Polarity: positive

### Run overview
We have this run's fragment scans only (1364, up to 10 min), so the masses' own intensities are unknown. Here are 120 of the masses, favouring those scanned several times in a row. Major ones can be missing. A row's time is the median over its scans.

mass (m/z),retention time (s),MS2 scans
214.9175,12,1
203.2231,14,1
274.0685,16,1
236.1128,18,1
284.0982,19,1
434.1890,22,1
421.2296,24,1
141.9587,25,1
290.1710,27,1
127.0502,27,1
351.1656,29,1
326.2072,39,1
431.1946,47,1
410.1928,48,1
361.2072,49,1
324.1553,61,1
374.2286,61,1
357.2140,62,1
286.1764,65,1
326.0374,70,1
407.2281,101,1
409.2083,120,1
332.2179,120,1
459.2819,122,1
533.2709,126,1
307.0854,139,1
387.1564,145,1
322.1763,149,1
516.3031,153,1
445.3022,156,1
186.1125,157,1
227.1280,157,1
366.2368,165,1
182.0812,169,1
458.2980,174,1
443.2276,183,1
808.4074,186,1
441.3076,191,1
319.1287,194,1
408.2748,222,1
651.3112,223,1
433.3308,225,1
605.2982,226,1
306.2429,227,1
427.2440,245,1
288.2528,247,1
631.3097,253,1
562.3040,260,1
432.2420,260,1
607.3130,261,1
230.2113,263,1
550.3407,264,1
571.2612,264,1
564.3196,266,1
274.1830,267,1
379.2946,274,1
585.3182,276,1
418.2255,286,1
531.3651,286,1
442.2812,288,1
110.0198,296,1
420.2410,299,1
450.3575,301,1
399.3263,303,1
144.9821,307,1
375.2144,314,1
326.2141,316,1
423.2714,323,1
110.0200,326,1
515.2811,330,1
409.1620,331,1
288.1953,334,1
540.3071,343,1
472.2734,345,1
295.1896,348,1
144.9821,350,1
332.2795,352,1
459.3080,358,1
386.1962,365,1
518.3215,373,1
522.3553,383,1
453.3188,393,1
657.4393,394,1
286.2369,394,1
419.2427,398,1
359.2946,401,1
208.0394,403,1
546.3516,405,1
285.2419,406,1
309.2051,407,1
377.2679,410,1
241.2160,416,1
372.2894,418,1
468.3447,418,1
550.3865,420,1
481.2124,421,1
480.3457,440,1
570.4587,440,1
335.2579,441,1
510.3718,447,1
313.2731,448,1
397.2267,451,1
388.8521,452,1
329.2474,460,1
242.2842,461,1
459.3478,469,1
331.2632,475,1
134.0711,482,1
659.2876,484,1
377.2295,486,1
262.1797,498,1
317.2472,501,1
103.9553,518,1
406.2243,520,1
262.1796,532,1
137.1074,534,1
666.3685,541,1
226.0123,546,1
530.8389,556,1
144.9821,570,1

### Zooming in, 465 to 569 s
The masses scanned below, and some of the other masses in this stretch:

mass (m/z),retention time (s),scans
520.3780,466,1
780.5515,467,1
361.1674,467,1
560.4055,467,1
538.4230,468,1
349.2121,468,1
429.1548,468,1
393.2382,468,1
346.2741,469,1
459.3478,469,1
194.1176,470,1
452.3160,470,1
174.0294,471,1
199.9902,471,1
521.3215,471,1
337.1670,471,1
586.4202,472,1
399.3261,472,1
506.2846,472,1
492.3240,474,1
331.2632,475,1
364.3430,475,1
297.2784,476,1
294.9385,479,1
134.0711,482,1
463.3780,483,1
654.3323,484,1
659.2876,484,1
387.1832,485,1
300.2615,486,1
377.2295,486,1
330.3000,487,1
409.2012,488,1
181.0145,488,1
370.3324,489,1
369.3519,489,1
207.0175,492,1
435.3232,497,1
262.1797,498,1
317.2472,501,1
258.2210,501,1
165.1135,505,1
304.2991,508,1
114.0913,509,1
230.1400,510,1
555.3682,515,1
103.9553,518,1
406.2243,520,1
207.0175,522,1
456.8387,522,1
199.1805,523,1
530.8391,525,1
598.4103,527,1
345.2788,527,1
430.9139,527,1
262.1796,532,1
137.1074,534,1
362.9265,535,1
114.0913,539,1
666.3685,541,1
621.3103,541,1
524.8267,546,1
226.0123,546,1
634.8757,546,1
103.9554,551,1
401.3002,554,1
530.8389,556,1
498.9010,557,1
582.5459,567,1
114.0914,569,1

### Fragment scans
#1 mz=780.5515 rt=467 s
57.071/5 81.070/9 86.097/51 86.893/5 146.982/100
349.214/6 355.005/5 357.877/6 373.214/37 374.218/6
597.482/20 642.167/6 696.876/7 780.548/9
Likely formula C42H80NO8P ([M+Na]+, ion C42H80NNaO8P+).
Fragment ions: 57.071: C4H9+ | 81.070: C6H9+ | 86.097: C5H12N+ | 146.982: C2H5NaO4P+ | 780.548: C42H80NNaO8P+ (precursor)

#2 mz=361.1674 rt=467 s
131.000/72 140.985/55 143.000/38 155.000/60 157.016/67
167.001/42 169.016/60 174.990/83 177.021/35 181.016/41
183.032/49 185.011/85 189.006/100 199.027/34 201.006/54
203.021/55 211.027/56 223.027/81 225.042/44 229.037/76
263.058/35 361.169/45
Reads as metal adduct ion.

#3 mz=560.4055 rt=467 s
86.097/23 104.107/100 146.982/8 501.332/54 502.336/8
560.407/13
Probably LPC O-20:0, C28H60NO6P, as [M+Na]+.
Fragment ions: 86.097: C5H12N+ | 104.107: C5H14NO+ | 146.982: C2H5NaO4P+ | 501.332: C25H51NaO6P+ loss of C3H9N | 560.407: C28H60NNaO6P+ (precursor)

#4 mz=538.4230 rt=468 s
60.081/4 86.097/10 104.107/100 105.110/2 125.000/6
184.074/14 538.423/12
Elutes with scan 3, and the two masses fit one molecule, C28H60NO6P, as [M+Na]+ there and [M+H]+ here. So this ion is probably C28H61NO6P+.
Fragment ions: 60.081: C3H10N+ | 86.097: C5H12N+ | 104.107: C5H14NO+ | 125.000: C2H6O4P+ | 184.074: C5H15NO4P+ | 538.423: C28H61NO6P+ (precursor)

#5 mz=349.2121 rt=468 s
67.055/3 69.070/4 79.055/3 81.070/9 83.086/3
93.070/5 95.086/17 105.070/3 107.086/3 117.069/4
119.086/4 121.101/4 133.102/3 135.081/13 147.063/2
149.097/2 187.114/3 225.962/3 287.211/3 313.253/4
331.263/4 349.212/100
Best ion formula, uncertain: C19H29N2O4+.
Fragment ions: 67.055: C5H7+ | 69.070: C5H9+ | 79.055: C6H7+ | 81.070: C6H9+ | 83.086: C6H11+ | 93.070: C7H9+ | 95.086: C7H11+ | 105.070: C8H9+ | 107.086: C8H11+ | 117.069: C9H9+ | 119.086: C9H11+ | 121.101: C9H13+ | 133.102: C10H13+ | 135.081: C9H11O+ | 149.097: C10H13O+ | 287.211: C18H27N2O+ loss of CH2O3 | 349.212: C19H29N2O4+ (precursor)

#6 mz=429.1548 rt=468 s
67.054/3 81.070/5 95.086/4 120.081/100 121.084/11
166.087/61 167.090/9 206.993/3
Fragments with one fitting formula: 120.081 C8H10N+, 81.070 C6H9+. Possible markers: 120.081 (phenylalanine immonium).

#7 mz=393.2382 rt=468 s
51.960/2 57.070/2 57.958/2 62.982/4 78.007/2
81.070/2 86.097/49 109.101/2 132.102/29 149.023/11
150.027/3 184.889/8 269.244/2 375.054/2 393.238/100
Best ion formula, uncertain: C21H33N2O5+.
Fragment ions: 81.070: C6H9+ | 86.097: C5H12N+ | 109.101: C8H13+ | 132.102: C6H14NO2+ | 149.023: C8H5O3+ | 393.238: C21H33N2O5+ (precursor)

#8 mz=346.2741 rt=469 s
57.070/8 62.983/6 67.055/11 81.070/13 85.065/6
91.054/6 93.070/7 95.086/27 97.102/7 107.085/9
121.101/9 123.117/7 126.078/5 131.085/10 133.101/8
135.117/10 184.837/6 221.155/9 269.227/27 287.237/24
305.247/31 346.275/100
Composition C22H36NO2+; not identified further.
Fragment ions: 57.070: C4H9+ | 67.055: C5H7+ | 81.070: C6H9+ | 85.065: C5H9O+ | 91.054: C7H7+ | 93.070: C7H9+ | 95.086: C7H11+ | 97.102: C7H13+ | 107.085: C8H11+ | 121.101: C9H13+ | 123.117: C9H15+ | 131.085: C10H11+ | 133.101: C10H13+ | 135.117: C10H15+ | 221.155: C14H21O2+ | 269.227: C20H29+ loss of C2H7NO2 | 287.237: C20H31O+ loss of C2H5NO | 305.247: C20H33O2+ loss of C2H3N | 346.275: C22H36NO2+ (precursor)

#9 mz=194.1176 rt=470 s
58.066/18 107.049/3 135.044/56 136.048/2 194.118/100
[M]+ of C11H16NO2; best candidate, uncertain: (4-carboxyphenyl)methyl-trimethylazanium, C[N+](C)(C)Cc1ccc(C(=O)O)cc1.
Fragment ions: 58.066: C3H8N+ | 107.049: C7H7O+ loss of C4H9NO | 135.044: C8H7O2+ loss of C3H9N | 194.118: C11H16NO2+ (precursor)
Possible structures for C11H16NO2 [M]+ (probability): (4-carboxyphenyl)methyl-trimethylazanium, C[N+](C)(C)Cc1ccc(C(=O)O)cc1 (58%) | (3-carboxyphenyl)methyl-trimethylazanium, C[N+](C)(C)Cc1cccc(C(=O)O)c1 (6%) | not listed (36%)

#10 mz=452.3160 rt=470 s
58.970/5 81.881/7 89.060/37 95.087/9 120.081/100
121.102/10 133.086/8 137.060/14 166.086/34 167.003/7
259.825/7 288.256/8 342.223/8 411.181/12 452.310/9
A weak lead: FA 20:4 amide of phenylalanine, C29H41NO3, [M+H]+.
Fragment ions: 95.087: C7H11+ | 120.081: C8H10N+ | 121.102: C9H13+ | 137.060: C8H9O2+ | 166.086: C9H12NO2+

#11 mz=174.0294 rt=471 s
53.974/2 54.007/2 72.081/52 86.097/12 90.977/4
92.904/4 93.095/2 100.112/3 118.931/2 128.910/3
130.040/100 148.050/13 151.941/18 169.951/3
Losses from the precursor: CO2 to 130.040. Fragments with one fitting formula: 130.040 C7H4N3+.

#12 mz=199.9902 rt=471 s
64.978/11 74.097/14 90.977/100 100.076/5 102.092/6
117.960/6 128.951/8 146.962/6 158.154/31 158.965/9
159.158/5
Reads as inorganic or metal-containing ion.

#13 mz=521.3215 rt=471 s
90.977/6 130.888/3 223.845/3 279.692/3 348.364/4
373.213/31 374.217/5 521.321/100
Ranked ion formulas (unconfirmed): C28H45N2O7+, score 0.10.

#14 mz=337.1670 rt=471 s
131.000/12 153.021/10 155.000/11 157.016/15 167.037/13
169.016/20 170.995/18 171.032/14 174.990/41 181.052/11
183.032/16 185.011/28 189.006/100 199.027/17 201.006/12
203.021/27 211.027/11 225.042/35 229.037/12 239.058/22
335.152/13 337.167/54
Reads as metal adduct ion.

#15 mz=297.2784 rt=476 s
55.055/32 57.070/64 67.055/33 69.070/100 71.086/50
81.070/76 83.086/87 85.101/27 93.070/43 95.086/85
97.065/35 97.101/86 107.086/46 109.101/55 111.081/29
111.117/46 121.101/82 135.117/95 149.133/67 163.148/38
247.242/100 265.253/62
Composition C19H37O2+; not identified further.
Fragment ions: 55.055: C4H7+ | 57.070: C4H9+ | 67.055: C5H7+ | 69.070: C5H9+ | 71.086: C5H11+ | 81.070: C6H9+ | 83.086: C6H11+ | 85.101: C6H13+ | 93.070: C7H9+ | 95.086: C7H11+ | 97.065: C6H9O+ | 97.101: C7H13+ | 107.086: C8H11+ | 109.101: C8H13+ | 111.081: C7H11O+ | 111.117: C8H15+ | 121.101: C9H13+ | 135.117: C10H15+ | 149.133: C11H17+ | 163.148: C12H19+ | 247.242: C18H31+ | 265.253: C18H33O+ loss of CH4O

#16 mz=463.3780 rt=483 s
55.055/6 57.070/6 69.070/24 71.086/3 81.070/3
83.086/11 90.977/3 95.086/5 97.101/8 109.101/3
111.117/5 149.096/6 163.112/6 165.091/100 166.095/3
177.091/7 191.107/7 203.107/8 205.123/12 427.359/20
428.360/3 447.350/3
Composition C29H51O4+; not identified further.
Fragment ions: 55.055: C4H7+ | 57.070: C4H9+ | 69.070: C5H9+ | 83.086: C6H11+ | 95.086: C7H11+ | 97.101: C7H13+ | 111.117: C8H15+ | 149.096: C10H13O+ | 163.112: C11H15O+ | 165.091: C10H13O2+ | 177.091: C11H13O2+ | 191.107: C12H15O2+ | 203.107: C13H15O2+ | 205.123: C13H17O2+ | 427.359: C29H47O2+ loss of 2 H2O

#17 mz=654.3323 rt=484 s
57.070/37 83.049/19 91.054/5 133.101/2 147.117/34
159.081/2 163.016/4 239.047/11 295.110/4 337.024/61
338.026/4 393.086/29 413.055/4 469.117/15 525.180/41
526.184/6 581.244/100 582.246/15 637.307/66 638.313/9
[M+NH4]+ of C33H50O8P2; best candidate, uncertain: CC(C)(C)c1ccc(OP2(=O)OCC3(CO2)COP(=O)(Oc2ccc(C(C)(C)C)cc2C(C)(C)C)OC3)c(C(C)(C)C)c1. Class: Organic phosphoric acids and derivatives.
Fragment ions: 57.070: C4H9+ | 83.049: C5H7O+ | 91.054: C7H7+ | 147.117: C11H15+ | 239.047: C11H12O4P+ | 295.110: C15H20O4P+ | 337.024: C11H15O8P2+ | 393.086: C15H23O8P2+ | 469.117: C21H27O8P2+ | 525.180: C25H35O8P2+ | 581.244: C29H43O8P2+ loss of C4H11N | 637.307: C33H51O8P2+ loss of NH3
Possible structures for C33H50O8P2 [M+NH4]+ (probability): CC(C)(C)c1ccc(OP2(=O)OCC3(CO2)COP(=O)(Oc2ccc(C(C)(C)C)cc2C(C)(C)C)OC3)c(C(C)(C)C)c1 (64%) | not listed (36%)

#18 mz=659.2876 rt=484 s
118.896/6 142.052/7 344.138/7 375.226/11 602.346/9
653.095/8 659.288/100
Comes out with scan 17, and the two masses fit one molecule, C33H50O8P2, as [M+NH4]+ there and [M+Na]+ here. [M+Na]+ of C33H50O8P2; best candidate, uncertain: CC(C)(C)c1ccc(OP2(=O)OCC3(CO2)COP(=O)(Oc2ccc(C(C)(C)C)cc2C(C)(C)C)OC3)c(C(C)(C)C)c1. Another ion of the same compound would help confirm this.
Fragment ions: 375.226: C17H37NaO5P+ | 659.288: C33H50NaO8P2+ (precursor)

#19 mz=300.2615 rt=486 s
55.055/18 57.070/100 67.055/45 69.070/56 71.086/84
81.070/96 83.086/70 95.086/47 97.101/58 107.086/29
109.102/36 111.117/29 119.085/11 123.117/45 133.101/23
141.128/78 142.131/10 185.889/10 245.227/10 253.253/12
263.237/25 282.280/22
Likely formula C18H34O3 ([M+H]+, ion C18H35O3+). The selected precursor is its M+1 isotope peak.

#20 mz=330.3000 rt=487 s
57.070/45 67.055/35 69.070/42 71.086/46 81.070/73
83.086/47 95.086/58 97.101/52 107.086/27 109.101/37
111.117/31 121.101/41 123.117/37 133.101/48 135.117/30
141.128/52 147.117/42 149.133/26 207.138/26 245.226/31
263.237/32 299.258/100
Likely formula C19H36O3 ([M+NH4]+, ion C19H40NO3+).
Fragment ions: 57.070: C4H9+ | 67.055: C5H7+ | 69.070: C5H9+ | 71.086: C5H11+ | 81.070: C6H9+ | 83.086: C6H11+ | 95.086: C7H11+ | 97.101: C7H13+ | 107.086: C8H11+ | 109.101: C8H13+ | 111.117: C8H15+ | 121.101: C9H13+ | 123.117: C9H15+ | 133.101: C10H13+ | 135.117: C10H15+ | 141.128: C9H17O+ | 147.117: C11H15+ | 149.133: C11H17+ | 245.226: C18H29+ | 263.237: C18H31O+ | 299.258: C18H35O3+ loss of CH5N

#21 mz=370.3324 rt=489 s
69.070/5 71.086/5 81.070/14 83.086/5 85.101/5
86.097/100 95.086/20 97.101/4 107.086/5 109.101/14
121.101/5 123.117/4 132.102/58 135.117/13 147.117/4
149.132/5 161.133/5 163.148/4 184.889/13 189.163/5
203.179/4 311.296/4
Likely formula C22H43NO3 ([M+H]+, ion C22H44NO3+).
Fragment ions: 69.070: C5H9+ | 71.086: C5H11+ | 81.070: C6H9+ | 83.086: C6H11+ | 85.101: C6H13+ | 86.097: C5H12N+ | 95.086: C7H11+ | 97.101: C7H13+ | 107.086: C8H11+ | 109.101: C8H13+ | 121.101: C9H13+ | 132.102: C6H14NO2+ | 135.117: C10H15+ | 147.117: C11H15+ | 149.132: C11H17+ | 161.133: C12H17+ | 163.148: C12H19+ | 189.163: C14H21+

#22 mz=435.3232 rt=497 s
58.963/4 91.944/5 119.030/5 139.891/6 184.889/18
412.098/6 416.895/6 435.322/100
Best ion formula, uncertain: C28H44NaO2+.

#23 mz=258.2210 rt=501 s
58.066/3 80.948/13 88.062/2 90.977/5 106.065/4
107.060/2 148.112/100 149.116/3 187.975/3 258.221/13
Likely formula C18H27N ([M+H]+, ion C18H28N+).
Fragment ions: 148.112: C10H14N+ | 258.221: C18H28N+ (precursor)

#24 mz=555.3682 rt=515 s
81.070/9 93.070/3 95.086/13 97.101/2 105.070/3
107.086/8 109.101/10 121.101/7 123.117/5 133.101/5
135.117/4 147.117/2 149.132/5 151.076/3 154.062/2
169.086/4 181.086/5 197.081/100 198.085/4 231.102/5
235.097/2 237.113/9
Composition C34H51O6+; not identified further.
Fragment ions: 81.070: C6H9+ | 95.086: C7H11+ | 107.086: C8H11+ | 109.101: C8H13+ | 121.101: C9H13+ | 123.117: C9H15+ | 133.101: C10H13+ | 135.117: C10H15+ | 149.132: C11H17+ | 169.086: C9H13O3+ | 181.086: C10H13O3+ | 197.081: C10H13O4+ | 231.102: C14H15O3+ | 237.113: C13H17O4+

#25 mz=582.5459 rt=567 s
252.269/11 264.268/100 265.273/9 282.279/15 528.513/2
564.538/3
Lipid Cer 36:1;O3 (C36H71NO4, [M+H]+); chains and positions are not fixed.
Fragment ions: 252.269: C17H34N+ | 264.268: C18H34N+ | 282.279: C18H36NO+

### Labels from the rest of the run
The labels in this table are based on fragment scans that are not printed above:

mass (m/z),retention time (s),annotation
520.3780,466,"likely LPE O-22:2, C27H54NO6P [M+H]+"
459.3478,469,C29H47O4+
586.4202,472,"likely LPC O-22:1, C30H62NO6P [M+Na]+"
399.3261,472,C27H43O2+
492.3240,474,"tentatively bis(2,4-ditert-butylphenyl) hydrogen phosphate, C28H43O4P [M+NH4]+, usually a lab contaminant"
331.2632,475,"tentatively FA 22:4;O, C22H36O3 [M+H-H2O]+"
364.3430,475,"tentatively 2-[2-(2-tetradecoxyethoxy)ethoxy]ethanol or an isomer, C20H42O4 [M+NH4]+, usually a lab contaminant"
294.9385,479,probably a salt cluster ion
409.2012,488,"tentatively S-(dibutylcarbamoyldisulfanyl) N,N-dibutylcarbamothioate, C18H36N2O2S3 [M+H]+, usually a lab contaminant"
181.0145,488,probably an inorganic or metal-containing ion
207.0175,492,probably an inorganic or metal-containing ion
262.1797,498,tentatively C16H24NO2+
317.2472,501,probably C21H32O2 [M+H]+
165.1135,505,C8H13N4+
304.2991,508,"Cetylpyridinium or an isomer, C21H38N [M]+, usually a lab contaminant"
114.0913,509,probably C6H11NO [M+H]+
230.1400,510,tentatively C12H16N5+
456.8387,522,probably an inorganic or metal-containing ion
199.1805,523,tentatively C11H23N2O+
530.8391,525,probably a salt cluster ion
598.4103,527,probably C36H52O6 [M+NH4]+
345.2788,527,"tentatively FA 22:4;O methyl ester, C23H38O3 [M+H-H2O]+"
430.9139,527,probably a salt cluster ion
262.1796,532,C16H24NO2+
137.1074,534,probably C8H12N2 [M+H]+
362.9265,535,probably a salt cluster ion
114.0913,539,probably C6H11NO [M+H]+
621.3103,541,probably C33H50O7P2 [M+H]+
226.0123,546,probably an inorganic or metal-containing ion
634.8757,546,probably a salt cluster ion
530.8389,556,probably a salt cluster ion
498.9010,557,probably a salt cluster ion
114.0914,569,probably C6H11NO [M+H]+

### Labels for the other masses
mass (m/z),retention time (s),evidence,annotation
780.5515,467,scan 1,probably C42H80NO8P [M+Na]+
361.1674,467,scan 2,probably a metal adduct ion
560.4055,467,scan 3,"likely LPC O-20:0, C28H60NO6P [M+Na]+"
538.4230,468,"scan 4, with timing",probably [M+H]+ of the molecule that gives 560.4055 (likely LPC O-20:0)
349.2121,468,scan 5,tentatively C19H29N2O4+
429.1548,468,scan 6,no label
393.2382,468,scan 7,tentatively C21H33N2O5+
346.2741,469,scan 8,C22H36NO2+
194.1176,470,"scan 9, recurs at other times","tentatively (4-carboxyphenyl)methyl-trimethylazanium, C11H16NO2 [M]+, usually a lab contaminant (perhaps background, or a peak's tail)"
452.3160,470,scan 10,"tentatively FA 20:4 amide of phenylalanine, C29H41NO3 [M+H]+"
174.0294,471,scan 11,no label
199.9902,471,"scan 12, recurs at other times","probably an inorganic or metal-containing ion (perhaps background, or a peak's tail)"
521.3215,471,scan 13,no label
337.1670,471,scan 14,probably a metal adduct ion
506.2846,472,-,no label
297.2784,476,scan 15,C19H37O2+
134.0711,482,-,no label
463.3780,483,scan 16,C29H51O4+
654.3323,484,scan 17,"tentatively CC(C)(C)c1ccc(OP2(=O)OCC3(CO2)COP(=O)(Oc2ccc(C(C)(C)C)cc2C(C)(C)C)OC3)c(C(C)(C)C)c1, C33H50O8P2 [M+NH4]+, usually a lab contaminant"
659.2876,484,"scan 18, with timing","probably [M+Na]+ of the molecule that gives 654.3323 (C33H50O8P2), usually a lab contaminant"
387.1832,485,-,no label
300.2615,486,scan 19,perhaps an isotope peak of C18H35O3+
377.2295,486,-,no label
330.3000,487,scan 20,probably C19H36O3 [M+NH4]+
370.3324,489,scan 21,probably C22H43NO3 [M+H]+
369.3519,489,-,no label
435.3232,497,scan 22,tentatively C28H44NaO2+
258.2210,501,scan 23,probably C18H27N [M+H]+
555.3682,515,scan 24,C34H51O6+
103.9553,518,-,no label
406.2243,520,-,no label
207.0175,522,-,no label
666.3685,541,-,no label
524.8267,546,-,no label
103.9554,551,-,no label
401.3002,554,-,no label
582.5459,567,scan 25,"Cer 36:1;O3, C36H71NO4 [M+H]+"

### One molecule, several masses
- At 467 s, 2 masses probably come from one molecule, likely LPC O-20:0 (C28H60NO6P): 560.4055 [M+Na]+ and 538.4230 [M+H]+.
- At 484 s, 2 masses probably come from one molecule, tentatively CC(C)(C)c1ccc(OP2(=O)OCC3(CO2)COP(=O)(Oc2ccc(C(C)(C)C)cc2C(C)(C)C)OC3)c(C(C)(C)C)c1 (C33H50O8P2), usually a lab contaminant: 654.3323 [M+NH4]+ and 659.2876 [M+Na]+.